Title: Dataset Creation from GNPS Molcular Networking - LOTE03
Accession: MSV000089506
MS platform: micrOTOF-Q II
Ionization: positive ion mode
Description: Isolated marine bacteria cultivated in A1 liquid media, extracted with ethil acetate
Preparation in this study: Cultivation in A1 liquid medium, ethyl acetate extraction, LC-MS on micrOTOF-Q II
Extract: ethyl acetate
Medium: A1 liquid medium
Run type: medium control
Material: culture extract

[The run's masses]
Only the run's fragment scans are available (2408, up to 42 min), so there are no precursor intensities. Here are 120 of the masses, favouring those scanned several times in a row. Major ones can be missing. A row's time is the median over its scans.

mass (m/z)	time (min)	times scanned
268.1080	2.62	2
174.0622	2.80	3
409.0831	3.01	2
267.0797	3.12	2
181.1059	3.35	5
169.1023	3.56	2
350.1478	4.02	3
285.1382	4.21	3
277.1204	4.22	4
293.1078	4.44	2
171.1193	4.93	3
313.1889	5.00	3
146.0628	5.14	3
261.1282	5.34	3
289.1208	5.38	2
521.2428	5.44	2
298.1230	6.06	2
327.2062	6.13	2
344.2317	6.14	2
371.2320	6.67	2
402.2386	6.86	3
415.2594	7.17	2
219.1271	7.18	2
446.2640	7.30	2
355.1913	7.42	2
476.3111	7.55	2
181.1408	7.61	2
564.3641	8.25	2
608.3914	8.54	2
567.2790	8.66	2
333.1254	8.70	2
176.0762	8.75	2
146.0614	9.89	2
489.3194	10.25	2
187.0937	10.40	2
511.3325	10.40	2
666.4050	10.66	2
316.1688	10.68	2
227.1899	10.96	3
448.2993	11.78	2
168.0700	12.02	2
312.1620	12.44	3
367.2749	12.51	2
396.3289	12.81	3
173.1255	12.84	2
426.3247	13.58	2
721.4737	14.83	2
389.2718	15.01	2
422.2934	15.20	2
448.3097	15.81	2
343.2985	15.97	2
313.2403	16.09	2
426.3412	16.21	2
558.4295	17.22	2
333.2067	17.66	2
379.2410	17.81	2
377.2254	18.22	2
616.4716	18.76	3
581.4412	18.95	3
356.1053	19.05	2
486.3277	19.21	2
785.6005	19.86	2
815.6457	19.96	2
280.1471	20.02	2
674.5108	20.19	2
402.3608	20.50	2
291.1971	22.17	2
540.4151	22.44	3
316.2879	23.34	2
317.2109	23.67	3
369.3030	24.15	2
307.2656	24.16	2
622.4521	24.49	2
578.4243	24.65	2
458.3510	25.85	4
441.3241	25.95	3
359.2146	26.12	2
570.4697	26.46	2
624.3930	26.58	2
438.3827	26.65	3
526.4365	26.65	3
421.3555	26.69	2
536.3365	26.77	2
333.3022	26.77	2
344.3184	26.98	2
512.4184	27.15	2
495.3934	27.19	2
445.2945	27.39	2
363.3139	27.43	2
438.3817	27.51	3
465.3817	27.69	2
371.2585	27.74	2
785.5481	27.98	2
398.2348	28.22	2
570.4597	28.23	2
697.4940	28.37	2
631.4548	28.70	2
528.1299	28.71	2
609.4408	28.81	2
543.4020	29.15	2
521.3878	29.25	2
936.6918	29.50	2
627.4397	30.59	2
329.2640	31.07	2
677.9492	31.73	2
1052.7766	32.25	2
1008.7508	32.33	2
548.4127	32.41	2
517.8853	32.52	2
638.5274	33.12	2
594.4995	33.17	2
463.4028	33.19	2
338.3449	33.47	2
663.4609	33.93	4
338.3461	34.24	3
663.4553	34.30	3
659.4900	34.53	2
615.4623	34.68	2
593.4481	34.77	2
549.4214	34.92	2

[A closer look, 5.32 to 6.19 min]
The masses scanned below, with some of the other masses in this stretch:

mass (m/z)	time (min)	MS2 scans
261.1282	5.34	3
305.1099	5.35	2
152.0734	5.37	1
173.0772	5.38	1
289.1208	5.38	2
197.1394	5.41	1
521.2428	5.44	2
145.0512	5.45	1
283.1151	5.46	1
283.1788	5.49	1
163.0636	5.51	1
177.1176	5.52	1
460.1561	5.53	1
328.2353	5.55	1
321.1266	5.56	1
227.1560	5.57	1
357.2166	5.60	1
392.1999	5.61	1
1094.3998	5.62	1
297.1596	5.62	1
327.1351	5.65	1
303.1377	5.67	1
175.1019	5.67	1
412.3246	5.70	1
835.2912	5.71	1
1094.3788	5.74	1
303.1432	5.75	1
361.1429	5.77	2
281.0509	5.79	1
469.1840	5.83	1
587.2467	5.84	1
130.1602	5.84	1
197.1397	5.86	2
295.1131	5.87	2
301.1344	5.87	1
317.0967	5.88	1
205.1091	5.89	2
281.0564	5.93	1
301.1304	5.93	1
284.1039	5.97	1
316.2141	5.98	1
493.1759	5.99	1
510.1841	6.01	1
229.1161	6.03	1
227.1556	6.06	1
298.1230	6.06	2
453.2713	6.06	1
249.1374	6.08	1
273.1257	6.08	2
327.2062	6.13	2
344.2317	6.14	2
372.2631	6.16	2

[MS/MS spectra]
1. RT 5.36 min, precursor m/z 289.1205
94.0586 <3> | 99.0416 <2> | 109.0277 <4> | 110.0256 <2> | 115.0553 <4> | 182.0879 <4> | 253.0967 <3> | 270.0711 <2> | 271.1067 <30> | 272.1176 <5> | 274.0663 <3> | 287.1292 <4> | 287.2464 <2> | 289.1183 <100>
C15H17N2O4+; most likely C15H16N2O4 as [M+H]+. No structure assigned.
Candidates for C15H16N2O4 [M+H]+, with the chance of each: Apaziquone, Cn1c(C=CCO)c(CO)c2c1C(=O)C=C(N1CC1)C2=O, p=0.25; not listed, p=0.75
Fragment ions: 109.0277 = C6H5O2+; 115.0553 = C9H7+; 253.0967 = C15H13N2O2+ (2 H2O lost); 271.1067 = C15H15N2O3+ (H2O lost); 272.1176 = C15H16N2O3+•; 289.1183 = C15H17N2O4+ (precursor)

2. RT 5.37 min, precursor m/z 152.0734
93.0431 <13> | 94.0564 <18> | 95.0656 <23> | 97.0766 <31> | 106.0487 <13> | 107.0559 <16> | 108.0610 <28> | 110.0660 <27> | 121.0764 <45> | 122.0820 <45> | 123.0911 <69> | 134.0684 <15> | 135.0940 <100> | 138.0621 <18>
No annotation.

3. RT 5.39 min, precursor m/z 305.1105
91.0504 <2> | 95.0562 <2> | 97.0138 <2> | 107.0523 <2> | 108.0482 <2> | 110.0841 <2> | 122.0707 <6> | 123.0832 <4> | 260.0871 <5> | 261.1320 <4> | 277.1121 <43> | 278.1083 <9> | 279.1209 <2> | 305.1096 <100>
Neutral losses: CO to 277.1121, CH3NO to 260.0871.

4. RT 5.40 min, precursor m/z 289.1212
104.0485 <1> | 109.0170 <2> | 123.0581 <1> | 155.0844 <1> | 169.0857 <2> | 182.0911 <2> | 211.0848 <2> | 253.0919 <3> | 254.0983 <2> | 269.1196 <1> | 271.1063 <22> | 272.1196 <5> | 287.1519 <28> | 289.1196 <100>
Tentative composition C15H17N2O4+.

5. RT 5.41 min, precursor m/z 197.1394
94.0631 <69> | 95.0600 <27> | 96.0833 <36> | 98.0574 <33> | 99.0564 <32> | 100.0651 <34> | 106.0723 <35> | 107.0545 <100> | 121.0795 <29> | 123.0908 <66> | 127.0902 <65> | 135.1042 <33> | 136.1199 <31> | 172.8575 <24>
By mass alone: 99.0564 C4H7N2O+, 95.0600 C5H7N2+.

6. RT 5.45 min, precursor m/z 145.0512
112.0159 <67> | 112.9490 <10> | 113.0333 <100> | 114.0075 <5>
Tentative composition C6H9O4+. Some main peaks are unassigned, so the spectrum may be mixed.

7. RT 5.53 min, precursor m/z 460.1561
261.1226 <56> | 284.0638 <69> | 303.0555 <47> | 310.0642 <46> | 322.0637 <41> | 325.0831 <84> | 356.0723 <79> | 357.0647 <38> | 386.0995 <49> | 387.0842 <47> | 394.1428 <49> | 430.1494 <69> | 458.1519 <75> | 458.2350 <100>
No annotation.

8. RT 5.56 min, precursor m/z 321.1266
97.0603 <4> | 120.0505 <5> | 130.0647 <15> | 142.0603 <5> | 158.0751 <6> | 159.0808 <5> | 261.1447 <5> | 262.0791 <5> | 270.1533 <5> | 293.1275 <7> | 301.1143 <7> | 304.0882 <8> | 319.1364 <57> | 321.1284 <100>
By mass alone: 142.0603 C5H8N3O2+, 130.0647 C9H8N+.

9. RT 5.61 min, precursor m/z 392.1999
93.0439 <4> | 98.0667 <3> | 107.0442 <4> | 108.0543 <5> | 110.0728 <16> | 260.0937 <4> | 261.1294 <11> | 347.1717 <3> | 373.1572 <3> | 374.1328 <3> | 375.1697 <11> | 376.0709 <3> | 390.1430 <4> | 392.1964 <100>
Neutral losses: NH3 to 375.1697. Ranked ion formulas (unconfirmed): C23H26N3O3+, score 0.79. If right, neutral C23H25N3O3, [M+H]+. Under C23H26N3O3+: fragment formulas: 375.1697 C23H23N2O3+, 261.1294 C19H17O+, 107.0442 C2H7N2O3+, 93.0439 C5H5N2+.

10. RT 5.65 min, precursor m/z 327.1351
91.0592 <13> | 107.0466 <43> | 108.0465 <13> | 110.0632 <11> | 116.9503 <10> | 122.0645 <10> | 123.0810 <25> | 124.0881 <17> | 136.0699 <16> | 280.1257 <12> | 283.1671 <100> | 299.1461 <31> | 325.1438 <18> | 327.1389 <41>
No confident match or formula.

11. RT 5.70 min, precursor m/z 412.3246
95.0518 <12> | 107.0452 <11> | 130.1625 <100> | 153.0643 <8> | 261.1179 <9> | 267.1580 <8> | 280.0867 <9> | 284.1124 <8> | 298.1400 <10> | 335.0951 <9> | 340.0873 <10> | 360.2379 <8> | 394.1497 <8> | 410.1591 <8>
Tentative composition C27H42NO2+. Some main peaks are unassigned, so the spectrum may be mixed.

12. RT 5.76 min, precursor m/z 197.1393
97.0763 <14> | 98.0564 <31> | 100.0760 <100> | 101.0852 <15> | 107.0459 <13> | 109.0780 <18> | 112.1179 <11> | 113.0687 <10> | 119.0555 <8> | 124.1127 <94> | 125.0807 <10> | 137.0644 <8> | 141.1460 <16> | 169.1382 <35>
By mass alone: 124.1127 C8H14N+, 97.0763 C5H9N2+.

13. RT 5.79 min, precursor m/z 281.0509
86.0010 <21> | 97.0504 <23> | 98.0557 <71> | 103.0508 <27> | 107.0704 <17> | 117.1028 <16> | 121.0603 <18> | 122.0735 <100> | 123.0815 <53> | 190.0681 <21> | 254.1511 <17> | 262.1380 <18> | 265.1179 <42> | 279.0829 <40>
By mass alone: 123.0815 C8H11O+, 107.0704 C4H11O3+, 97.0504 C3H5N4+.

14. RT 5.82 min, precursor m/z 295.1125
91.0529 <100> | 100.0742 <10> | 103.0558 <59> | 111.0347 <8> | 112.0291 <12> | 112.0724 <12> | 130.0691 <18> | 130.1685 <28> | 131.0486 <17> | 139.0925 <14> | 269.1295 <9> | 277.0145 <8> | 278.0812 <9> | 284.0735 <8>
No annotation.

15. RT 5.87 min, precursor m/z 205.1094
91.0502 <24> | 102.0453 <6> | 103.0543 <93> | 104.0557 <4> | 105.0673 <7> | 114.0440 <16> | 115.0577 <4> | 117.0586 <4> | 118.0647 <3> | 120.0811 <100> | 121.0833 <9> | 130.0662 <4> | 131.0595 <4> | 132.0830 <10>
Neutral losses: C3H9NO2 to 114.0440. By mass alone: 120.0811 C8H10N+. Ranked ion formulas (unconfirmed): C10H13N4O+, score 0.11.

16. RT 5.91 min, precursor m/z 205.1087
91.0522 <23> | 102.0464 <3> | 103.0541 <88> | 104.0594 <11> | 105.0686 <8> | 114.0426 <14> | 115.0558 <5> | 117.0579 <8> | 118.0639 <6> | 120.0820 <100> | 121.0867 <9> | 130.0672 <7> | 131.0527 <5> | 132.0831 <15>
By mass alone: 120.0820 C8H10N+.

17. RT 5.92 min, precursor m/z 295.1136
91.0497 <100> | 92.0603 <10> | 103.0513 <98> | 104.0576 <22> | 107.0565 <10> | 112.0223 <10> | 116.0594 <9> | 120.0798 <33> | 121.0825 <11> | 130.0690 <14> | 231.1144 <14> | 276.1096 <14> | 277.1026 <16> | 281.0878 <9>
Tentative composition C14H19N2O3S+.
Fragment ions: 91.0497 = C2H7N2O2+; 103.0513 = C3H7N2O2+; 112.0223 = C5H6NS+; 120.0798 = C8H10N+; 130.0690 = C6H12NS+; 231.1144 = C13H15N2O2+ (CH4OS lost); 277.1026 = C14H17N2O2S+ (H2O lost)

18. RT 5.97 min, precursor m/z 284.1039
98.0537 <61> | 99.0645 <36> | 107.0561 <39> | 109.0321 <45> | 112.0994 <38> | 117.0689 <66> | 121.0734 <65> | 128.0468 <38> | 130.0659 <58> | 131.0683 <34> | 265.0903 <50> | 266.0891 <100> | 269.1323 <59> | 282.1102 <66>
By mass alone: 130.0659 C9H8N+.

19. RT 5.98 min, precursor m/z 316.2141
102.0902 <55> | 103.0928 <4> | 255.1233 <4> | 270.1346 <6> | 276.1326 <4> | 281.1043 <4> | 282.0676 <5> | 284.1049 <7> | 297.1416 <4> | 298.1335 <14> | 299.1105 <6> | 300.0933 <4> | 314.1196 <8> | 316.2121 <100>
Tentative composition C16H30NO5+.

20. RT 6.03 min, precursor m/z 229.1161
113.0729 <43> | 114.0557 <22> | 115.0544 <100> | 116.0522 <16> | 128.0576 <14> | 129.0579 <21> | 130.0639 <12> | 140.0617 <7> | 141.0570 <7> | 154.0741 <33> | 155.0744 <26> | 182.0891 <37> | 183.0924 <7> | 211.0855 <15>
Not annotated.

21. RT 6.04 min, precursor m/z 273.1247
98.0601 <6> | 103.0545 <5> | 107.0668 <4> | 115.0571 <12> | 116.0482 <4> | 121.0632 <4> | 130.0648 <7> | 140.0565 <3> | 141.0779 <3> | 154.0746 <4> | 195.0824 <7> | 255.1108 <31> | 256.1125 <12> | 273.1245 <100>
Neutral losses: H2O to 255.1108. By mass alone: 130.0648 C9H8N+, 103.0545 C8H7+.

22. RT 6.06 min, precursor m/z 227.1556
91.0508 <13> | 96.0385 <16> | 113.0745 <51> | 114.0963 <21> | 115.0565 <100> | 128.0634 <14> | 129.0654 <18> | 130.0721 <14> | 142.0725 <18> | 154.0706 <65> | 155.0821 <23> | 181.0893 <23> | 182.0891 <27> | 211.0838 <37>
Tentative composition C15H19N2+. Some main peaks are unassigned, so the spectrum may be mixed.

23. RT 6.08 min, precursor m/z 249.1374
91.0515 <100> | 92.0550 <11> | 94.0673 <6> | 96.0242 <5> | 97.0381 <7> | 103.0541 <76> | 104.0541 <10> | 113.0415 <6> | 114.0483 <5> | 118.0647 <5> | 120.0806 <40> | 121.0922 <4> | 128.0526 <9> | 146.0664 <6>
By mass alone: 120.0806 C8H10N+, 103.0541 C8H7+. Ranked ion formulas (unconfirmed): C12H17N4O2+, score 0.23.

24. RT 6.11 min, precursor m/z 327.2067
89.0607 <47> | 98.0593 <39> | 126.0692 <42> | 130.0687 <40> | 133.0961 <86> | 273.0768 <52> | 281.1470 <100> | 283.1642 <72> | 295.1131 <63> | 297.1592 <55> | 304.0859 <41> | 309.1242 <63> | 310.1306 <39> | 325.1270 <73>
By mass alone: 89.0607 C4H9O2+.

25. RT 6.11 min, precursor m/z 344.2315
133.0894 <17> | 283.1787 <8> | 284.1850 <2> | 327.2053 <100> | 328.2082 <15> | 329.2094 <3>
Tentative composition C14H34NO8+. This spectrum alone may not be enough to confirm it.

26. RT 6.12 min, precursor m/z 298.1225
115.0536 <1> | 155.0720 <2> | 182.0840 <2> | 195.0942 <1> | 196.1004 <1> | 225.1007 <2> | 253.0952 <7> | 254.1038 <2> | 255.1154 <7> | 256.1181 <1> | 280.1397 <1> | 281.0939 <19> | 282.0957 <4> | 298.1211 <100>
Neutral losses: NH3 to 281.0939, HNCO to 255.1154.

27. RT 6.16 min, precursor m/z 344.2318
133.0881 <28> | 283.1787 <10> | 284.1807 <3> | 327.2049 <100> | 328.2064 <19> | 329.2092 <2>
Tentative composition C14H34NO8+. This spectrum alone may not be enough to confirm it.

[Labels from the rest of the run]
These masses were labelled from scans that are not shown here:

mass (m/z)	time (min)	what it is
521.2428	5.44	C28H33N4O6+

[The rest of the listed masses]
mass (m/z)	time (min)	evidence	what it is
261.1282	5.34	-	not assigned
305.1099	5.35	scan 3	not assigned
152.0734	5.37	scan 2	not assigned
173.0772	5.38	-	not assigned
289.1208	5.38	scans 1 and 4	probably C15H16N2O4 [M+H]+
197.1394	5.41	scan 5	not assigned
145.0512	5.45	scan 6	tentatively C6H9O4+ (the spectrum may be mixed)
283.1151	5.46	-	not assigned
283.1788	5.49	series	probably a PEG-type polymer or detergent, one of a series with steps of C2H4O
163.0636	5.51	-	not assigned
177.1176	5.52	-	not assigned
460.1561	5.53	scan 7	not assigned
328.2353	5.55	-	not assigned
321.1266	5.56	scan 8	not assigned
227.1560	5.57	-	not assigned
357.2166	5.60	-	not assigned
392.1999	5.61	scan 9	not assigned
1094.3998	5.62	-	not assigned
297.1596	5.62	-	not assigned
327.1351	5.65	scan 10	not assigned
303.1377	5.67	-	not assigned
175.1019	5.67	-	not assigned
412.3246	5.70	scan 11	tentatively C27H42NO2+ (the spectrum may be mixed)
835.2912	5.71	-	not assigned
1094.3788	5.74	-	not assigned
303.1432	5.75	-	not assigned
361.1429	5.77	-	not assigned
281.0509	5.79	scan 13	not assigned
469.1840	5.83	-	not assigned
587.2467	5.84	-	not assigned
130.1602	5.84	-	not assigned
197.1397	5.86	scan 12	not assigned
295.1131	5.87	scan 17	tentatively C14H19N2O3S+
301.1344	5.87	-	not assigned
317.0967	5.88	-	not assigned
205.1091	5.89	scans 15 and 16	not assigned
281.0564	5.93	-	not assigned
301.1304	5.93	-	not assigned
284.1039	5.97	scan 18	not assigned
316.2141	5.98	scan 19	tentatively C16H30NO5+
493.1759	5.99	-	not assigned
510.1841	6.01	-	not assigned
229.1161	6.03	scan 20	not assigned
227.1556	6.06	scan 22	tentatively C15H19N2+ (the spectrum may be mixed)
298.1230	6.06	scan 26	not assigned
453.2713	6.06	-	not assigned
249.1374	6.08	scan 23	not assigned
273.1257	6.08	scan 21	not assigned
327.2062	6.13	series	probably a PEG-type polymer or detergent, one of a series with steps of C2H4O
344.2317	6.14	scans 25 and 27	tentatively C14H34NO8+, in a PEG-type series, so probably a contaminant
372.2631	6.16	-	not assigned